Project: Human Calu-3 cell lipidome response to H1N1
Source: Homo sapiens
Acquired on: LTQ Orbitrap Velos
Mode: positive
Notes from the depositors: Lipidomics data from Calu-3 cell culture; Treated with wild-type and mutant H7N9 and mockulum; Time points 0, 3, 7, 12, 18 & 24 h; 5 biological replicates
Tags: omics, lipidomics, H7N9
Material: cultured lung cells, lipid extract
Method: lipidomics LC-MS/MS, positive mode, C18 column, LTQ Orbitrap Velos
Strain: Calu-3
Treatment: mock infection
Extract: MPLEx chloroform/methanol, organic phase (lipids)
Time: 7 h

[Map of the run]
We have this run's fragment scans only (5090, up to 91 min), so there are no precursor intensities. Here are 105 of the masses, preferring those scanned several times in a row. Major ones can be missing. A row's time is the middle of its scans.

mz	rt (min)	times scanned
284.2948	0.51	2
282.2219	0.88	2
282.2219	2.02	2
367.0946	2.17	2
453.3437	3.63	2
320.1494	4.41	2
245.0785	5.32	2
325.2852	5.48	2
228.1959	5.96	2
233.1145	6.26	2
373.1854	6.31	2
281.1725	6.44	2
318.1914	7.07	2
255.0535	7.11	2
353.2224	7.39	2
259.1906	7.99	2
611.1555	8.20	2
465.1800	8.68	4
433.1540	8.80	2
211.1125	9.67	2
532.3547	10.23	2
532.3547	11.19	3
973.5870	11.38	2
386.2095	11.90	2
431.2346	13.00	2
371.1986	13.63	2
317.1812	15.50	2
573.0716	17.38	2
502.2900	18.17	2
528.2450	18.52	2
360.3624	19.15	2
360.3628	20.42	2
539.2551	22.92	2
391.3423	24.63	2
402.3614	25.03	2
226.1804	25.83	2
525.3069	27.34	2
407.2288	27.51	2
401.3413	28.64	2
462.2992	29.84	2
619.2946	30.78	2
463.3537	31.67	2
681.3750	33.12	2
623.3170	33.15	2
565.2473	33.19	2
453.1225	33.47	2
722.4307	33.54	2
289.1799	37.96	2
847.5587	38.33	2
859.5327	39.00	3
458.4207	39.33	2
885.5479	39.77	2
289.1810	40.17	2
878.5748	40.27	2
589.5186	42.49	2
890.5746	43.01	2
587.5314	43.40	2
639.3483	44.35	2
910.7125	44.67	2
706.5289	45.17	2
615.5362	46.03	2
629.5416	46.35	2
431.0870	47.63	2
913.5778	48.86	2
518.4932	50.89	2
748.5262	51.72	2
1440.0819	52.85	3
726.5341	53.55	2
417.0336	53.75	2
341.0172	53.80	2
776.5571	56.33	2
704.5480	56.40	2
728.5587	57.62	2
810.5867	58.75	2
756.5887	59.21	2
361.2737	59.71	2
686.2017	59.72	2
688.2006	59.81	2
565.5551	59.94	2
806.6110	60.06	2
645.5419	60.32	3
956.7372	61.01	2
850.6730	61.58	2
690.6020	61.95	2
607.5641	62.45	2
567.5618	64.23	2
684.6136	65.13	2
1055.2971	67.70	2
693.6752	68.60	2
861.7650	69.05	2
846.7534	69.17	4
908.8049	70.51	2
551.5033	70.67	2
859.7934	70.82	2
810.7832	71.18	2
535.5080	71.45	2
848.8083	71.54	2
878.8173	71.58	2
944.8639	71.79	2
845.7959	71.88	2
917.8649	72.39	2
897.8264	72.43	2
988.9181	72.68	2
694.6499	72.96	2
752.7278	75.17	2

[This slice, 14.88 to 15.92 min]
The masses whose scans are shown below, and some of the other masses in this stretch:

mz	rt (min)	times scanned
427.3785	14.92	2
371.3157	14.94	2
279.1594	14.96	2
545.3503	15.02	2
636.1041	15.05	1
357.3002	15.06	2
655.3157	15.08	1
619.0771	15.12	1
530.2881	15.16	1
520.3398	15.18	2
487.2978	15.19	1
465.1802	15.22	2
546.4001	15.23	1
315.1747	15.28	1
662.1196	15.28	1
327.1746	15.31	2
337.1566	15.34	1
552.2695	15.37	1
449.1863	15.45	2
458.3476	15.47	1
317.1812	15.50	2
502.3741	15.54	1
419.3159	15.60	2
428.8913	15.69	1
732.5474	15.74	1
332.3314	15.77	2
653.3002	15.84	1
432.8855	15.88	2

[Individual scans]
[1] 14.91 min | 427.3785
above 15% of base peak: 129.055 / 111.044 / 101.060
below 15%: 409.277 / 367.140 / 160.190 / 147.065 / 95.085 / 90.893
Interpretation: C26H51O4+; most likely C26H50O4 as [M+H]+. No structure assigned. Confidence 0.99. Likely class: Fatty Acyls.
Assigned peaks: 147.065 = C6H11O4+; 129.055 = C6H9O3+; 111.044 = C6H7O2+; 101.060 = C5H9O2+
Possible structures for C26H50O4 [M+H]+ (probability): bis(8-methylnonyl) hexanedioate, CC(C)CCCCCCCOC(=O)CCCCC(=O)OCCCCCCCC(C)C (0.21); didecyl hexanedioate, CCCCCCCCCCOC(=O)CCCCC(=O)OCCCCCCCCCC (0.08); bis(5-methyl-2-propan-2-ylhexyl) hexanedioate, CC(C)CCC(COC(=O)CCCCC(=O)OCC(CCC(C)C)C(C)C)C(C)C (0.03); none of these (0.68)

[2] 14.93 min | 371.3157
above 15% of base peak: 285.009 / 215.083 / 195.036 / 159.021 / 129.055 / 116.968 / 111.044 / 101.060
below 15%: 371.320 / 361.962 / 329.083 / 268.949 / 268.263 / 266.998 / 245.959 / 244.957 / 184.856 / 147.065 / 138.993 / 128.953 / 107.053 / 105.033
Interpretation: Composition C22H43O4+; not identified further. Some main peaks are unassigned, so the spectrum may be mixed.

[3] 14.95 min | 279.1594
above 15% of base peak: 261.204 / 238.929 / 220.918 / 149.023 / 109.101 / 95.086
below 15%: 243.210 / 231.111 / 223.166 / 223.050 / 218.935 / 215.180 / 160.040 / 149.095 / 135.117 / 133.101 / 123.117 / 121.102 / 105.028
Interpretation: C16H23O4+; most likely C16H22O4 as [M+H]+. No structure assigned. Confidence 0.83. Likely class: Benzene and substituted derivatives.
Assigned peaks: 149.095 = C10H13O+; 149.023 = C8H5O3+; 135.117 = C10H15+; 133.101 = C10H13+; 123.117 = C9H15+; 121.102 = C9H13+; 109.101 = C8H13+; 95.086 = C7H11+
Possible structures for C16H22O4 [M+H]+ (probability): Dibutyl phthalate, CCCCOC(=O)c1ccccc1C(=O)OCCCC (0.09); Diisobutyl phthalate, CC(C)COC(=O)c1ccccc1C(=O)OCC(C)C (0.03); none of these (0.88)

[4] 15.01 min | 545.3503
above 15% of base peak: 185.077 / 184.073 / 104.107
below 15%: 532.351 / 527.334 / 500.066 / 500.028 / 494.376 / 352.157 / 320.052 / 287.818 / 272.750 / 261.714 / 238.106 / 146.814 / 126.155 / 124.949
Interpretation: Tentative composition C31H50N2O4P+. Another ion of the same compound would help confirm this. Confidence 0.67.
Assigned peaks: 184.073 = C5H15NO4P+; 104.107 = C5H14NO+

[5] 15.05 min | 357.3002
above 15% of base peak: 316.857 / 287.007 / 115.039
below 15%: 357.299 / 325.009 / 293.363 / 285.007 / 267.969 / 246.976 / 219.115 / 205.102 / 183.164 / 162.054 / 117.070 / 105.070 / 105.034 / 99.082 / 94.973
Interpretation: C21H41O4+; most likely C21H40O4 as [M+H]+. No structure assigned. Confidence 0.92. Likely class: Fatty Acyls.
Assigned peaks: 357.299 = C21H41O4+ (precursor); 117.070 = C9H9+; 115.039 = C5H7O3+; 105.070 = C8H9+; 105.034 = C7H5O+

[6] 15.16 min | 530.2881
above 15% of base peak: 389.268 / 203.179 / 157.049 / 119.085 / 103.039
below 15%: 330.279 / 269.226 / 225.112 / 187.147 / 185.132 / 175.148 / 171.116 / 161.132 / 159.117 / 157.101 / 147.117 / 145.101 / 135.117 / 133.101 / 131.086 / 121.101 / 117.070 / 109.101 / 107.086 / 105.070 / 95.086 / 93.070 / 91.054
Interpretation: C26H45NO8P+; most likely C26H44NO8P as [M+H]+. No structure assigned. Confidence 0.98. Likely class: Glycerophospholipids.
Assigned peaks: 389.268 = C24H37O4+; 330.279 = C22H36NO+; 269.226 = C20H29+; 225.112 = C12H17O4+; 203.179 = C15H23+; 185.132 = C14H17+; 171.116 = C13H15+; 161.132 = C12H17+; 157.101 = C12H13+; 157.049 = C7H9O4+; 147.117 = C11H15+; 145.101 = C11H13+; 135.117 = C10H15+; 133.101 = C10H13+; 131.086 = C10H11+; 121.101 = C9H13+; 119.085 = C9H11+; 117.070 = C9H9+; 109.101 = C8H13+; 107.086 = C8H11+; 105.070 = C8H9+; 103.039 = C4H7O3+; 95.086 = C7H11+; 93.070 = C7H9+; 91.054 = C7H7+
Possible structures for C26H44NO8P [M+H]+ (probability): CCCCCC=CCC=CCC=CCC=CCCCC(=O)OCC(COP(=O)(O)OCCN)OC=O (in silico) (0.07); CCCCCC=CCC=CCC=CCC=CCCCC(=O)OC(COC=O)COP(=O)(O)OCCN (in silico) (0.06); none of these (0.87)

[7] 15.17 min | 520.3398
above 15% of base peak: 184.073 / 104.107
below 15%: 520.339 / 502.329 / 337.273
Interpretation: lysophosphatidylcholine; LPC 18:2; C26H50NO7P; [M+H]+. The chain is known only by its carbons and double bonds.
Assigned peaks: 520.339 = C26H51NO7P+ (precursor); 502.329 = C26H49NO6P+ (loss of H2O); 184.073 = C5H15NO4P+; 104.107 = C5H14NO+

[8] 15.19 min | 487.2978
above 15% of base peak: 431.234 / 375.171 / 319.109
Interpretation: C29H44O4P+; most likely C29H43O4P as [M+H]+. No structure assigned. Confidence 0.92.
Assigned peaks: 431.234 = C25H36O4P+ (loss of C4H8); 375.171 = C21H28O4P+; 319.109 = C17H20O4P+
Possible structures for C29H43O4P [M+H]+ (probability): CC(C)(C)c1cc2c(c(C(C)(C)C)c1)OP(=O)(O)Oc1c(cc(C(C)(C)C)cc1C(C)(C)C)C2 (0.47); CC(C)(C)c1ccc2c(C(C)(C)C)c1Cc1c(C(C)(C)C)ccc(c1C(C)(C)C)OP(=O)(O)O2 (0.04); COP1(=O)Oc2c(cc(C(C)(C)C)cc2C(C)(C)C)-c2cc(C(C)(C)C)cc(C(C)(C)C)c2O1 (0.04); CC(C)(C)c1cc2c(c(C(C)(C)C)c1)Cc1c(cc(C(C)(C)C)cc1C(C)(C)C)OP(=O)(O)O2 (0.04); none of these (0.41)

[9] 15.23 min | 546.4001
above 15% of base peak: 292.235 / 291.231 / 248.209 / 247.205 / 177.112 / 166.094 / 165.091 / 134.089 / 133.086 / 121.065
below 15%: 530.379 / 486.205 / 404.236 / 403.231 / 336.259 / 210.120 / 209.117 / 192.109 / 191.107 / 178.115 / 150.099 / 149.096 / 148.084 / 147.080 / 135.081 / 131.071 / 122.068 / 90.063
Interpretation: C29H56NO8+; most likely C29H52O8 as [M+NH4]+. No structure assigned. Confidence 0.94.
Assigned peaks: 403.231 = C20H35O8+; 291.231 = C19H31O2+; 247.205 = C17H27O+; 209.117 = C12H17O3+; 165.091 = C10H13O2+; 149.096 = C10H13O+; 147.080 = C10H11O+; 121.065 = C8H9O+
Possible structures for C29H52O8 [M+NH4]+ (probability): CCCCCCCCCc1ccc(OCCOCCOCCOCCOCCOCCOCCO)cc1 (0.35); CCCCCCC(C)(C)c1ccc(OCCOCCOCCOCCOCCOCCOCCO)cc1 (0.15); none of these (0.50)

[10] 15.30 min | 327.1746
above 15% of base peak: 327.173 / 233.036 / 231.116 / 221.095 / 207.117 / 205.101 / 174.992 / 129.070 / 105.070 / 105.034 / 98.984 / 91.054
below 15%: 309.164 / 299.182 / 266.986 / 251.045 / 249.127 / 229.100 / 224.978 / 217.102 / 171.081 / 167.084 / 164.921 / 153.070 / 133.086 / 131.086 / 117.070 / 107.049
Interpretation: C24H23O+; most likely C24H22O as [M+H]+. No structure assigned. Confidence 0.78.
Assigned peaks: 327.173 = C24H23O+ (precursor); 309.164 = C24H21+ (loss of H2O); 249.127 = C18H17O+ (loss of C6H6); 231.116 = C18H15+ (loss of C6H8O); 221.095 = C16H13O+; 217.102 = C17H13+; 207.117 = C16H15+; 205.101 = C16H13+; 171.081 = C12H11O+; 167.084 = C13H11+; 153.070 = C12H9+; 131.086 = C10H11+; 129.070 = C10H9+; 117.070 = C9H9+; 107.049 = C7H7O+; 105.070 = C8H9+; 105.034 = C7H5O+; 91.054 = C7H7+

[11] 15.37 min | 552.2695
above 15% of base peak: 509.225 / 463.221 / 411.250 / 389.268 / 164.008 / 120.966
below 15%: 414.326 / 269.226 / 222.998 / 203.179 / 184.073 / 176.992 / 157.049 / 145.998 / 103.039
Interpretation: C26H44NNaO8P+; most likely C26H44NO8P as [M+Na]+. No structure assigned. Confidence 0.98. Likely class: Glycerophospholipids.
Assigned peaks: 509.225 = C24H39NaO8P+ (loss of C2H5N); 463.221 = C23H37NaO6P+ (loss of C3H7NO2); 411.250 = C24H36NaO4+; 222.998 = C4H9NaO7P+; 164.008 = C2H8NNaO4P+; 145.998 = C2H6NNaO3P+; 103.039 = C4H7O3+
Possible structures for C26H44NO8P [M+Na]+ (probability): CCCCCC=CCC=CCC=CCC=CCCCC(=O)OC(COC=O)COP(=O)(O)OCCN (in silico) (0.14); CCCCCC=CCC=CCC=CCC=CCCCC(=O)OCC(COP(=O)(O)OCCN)OC=O (in silico) (0.06); none of these (0.80)

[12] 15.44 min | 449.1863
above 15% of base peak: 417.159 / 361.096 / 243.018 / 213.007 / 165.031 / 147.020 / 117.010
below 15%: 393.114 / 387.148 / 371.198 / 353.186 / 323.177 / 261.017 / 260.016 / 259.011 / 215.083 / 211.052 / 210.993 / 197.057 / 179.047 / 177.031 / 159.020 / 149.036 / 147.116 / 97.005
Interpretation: Tentative composition C20H35O7P2+. Confidence 0.58.
Assigned peaks: 417.159 = C19H31O6P2+ (loss of CH4O); 387.148 = C18H29O5P2+ (loss of C2H6O2); 361.096 = C15H23O6P2+ (loss of C5H12O); 353.186 = C19H30O4P+ (loss of CH5O3P); 243.018 = C6H13O6P2+; 213.007 = C5H11O5P2+; 179.047 = C6H12O4P+; 165.031 = C5H10O4P+; 149.036 = C5H10O3P+; 147.020 = C5H8O3P+; 97.005 = CH6O3P+

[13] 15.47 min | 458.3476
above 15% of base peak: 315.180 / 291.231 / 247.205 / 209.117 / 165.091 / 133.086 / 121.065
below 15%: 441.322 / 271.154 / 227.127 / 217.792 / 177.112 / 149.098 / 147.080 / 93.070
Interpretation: C25H48NO6+; most likely C25H44O6 as [M+NH4]+. No structure assigned. Confidence 1.00. Likely class: Benzene and substituted derivatives.
Assigned peaks: 441.322 = C25H45O6+ (loss of NH3); 315.180 = C16H27O6+; 271.154 = C14H23O5+; 247.205 = C17H27O+; 227.127 = C12H19O4+; 209.117 = C12H17O3+; 165.091 = C10H13O2+; 147.080 = C10H11O+; 121.065 = C8H9O+
Possible structures for C25H44O6 [M+NH4]+ (probability): CCCCCCC(C)(C)c1ccc(OCCOCCOCCOCCOCCO)cc1 (0.43); CCCCCCCCCc1ccc(OCCOCCOCCOCCOCCO)cc1 (0.11); CCCCCC(C)(CC)c1ccc(OCCOCCOCCOCCOCCO)cc1 (0.04); CCC(C)CCC(CC)c1ccc(OCCOCCOCCOCCOCCO)cc1 (0.04); none of these (0.38)

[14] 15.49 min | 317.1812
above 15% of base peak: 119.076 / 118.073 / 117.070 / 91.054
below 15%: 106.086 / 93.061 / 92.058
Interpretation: Small ions: 117.070 C9H9+, 91.054 C7H7+. Possible markers: 91.054 (benzyl or tropylium). Formula: undetermined. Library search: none.

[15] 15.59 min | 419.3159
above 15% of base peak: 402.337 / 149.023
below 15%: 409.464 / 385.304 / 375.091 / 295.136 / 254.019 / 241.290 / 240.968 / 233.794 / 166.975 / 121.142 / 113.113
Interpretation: Tentative composition C26H43O4+. Confidence 0.84. Likely class: Benzene and substituted derivatives.
Assigned peaks: 241.290 = C17H37+; 149.023 = C8H5O3+

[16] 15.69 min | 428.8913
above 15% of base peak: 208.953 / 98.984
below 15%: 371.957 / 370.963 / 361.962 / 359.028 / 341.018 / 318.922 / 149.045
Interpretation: Composition C9H16Cl6O4P+; not identified further.

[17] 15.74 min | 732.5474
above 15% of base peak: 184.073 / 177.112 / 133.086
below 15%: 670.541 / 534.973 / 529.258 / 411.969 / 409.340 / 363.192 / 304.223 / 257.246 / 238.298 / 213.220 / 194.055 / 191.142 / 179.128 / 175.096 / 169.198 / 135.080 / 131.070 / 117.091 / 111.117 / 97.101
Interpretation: Small ions: 135.080 C9H11O+, 117.091 C6H13O2+. Formula: undetermined. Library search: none.

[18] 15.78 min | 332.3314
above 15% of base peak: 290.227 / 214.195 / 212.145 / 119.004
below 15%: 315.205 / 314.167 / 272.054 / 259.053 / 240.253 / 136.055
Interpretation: Composition C23H42N+; not identified further. This scan alone may not settle the call.

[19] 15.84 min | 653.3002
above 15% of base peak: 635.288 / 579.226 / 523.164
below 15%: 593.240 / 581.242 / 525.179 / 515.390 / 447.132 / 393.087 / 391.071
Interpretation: Mass differences fit H2O to 635.288. Formula candidates: C29H49O16+ 0.89. Top candidate: [M+H]+ of C29H48O16. Under C29H49O16+: assigned ions: 635.288 C29H47O15+, 581.242 C25H41O15+, 579.226 C25H39O15+, 525.179 C21H33O15+, 523.164 C21H31O15+, 447.132 C15H27O15+, 391.071 C11H19O15+. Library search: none.

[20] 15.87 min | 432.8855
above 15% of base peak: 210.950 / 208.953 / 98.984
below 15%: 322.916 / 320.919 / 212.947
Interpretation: Reads as inorganic or metal-containing ion. Confidence 0.80.

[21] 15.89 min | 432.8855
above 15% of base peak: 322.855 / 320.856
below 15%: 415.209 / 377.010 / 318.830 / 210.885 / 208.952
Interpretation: Reads as inorganic or metal-containing ion. Confidence 0.80.

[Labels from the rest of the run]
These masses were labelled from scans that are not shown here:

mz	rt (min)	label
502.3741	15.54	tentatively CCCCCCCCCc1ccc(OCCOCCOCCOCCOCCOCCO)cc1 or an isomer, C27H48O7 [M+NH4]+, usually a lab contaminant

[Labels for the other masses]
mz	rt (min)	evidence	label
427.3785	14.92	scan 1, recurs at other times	probably C26H50O4 [M+H]+ (perhaps background, or a peak's tail)
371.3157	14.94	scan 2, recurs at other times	probably C22H43O4+ (the spectrum may be mixed) (perhaps background, or a peak's tail)
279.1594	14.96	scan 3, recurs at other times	probably C16H22O4 [M+H]+ (perhaps background, or a peak's tail)
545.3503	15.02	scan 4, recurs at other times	tentatively C31H50N2O4P+ (perhaps background, or a peak's tail)
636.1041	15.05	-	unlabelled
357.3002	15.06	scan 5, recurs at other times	probably C21H40O4 [M+H]+ (perhaps background, or a peak's tail)
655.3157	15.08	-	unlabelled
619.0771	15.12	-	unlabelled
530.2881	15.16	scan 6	probably C26H44NO8P [M+H]+
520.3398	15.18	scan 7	LPC 18:2, C26H50NO7P [M+H]+
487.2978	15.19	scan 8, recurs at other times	probably C29H43O4P [M+H]+ (perhaps background, or a peak's tail)
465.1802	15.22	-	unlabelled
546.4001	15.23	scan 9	probably C29H52O8 [M+NH4]+
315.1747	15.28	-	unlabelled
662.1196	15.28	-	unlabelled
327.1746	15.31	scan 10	probably C24H22O [M+H]+
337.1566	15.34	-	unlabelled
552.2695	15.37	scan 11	probably C26H44NO8P [M+Na]+
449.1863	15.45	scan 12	tentatively C20H35O7P2+
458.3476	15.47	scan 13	probably C25H44O6 [M+NH4]+
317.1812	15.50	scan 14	unlabelled
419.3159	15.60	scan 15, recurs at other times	tentatively C26H43O4+ (perhaps background, or a peak's tail)
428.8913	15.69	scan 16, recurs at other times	probably C9H16Cl6O4P+ (perhaps background, or a peak's tail)
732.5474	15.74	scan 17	unlabelled
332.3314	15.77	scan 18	probably C23H42N+
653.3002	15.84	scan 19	unlabelled
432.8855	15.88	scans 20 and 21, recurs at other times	probably an inorganic or metal-containing ion (perhaps background, or a peak's tail)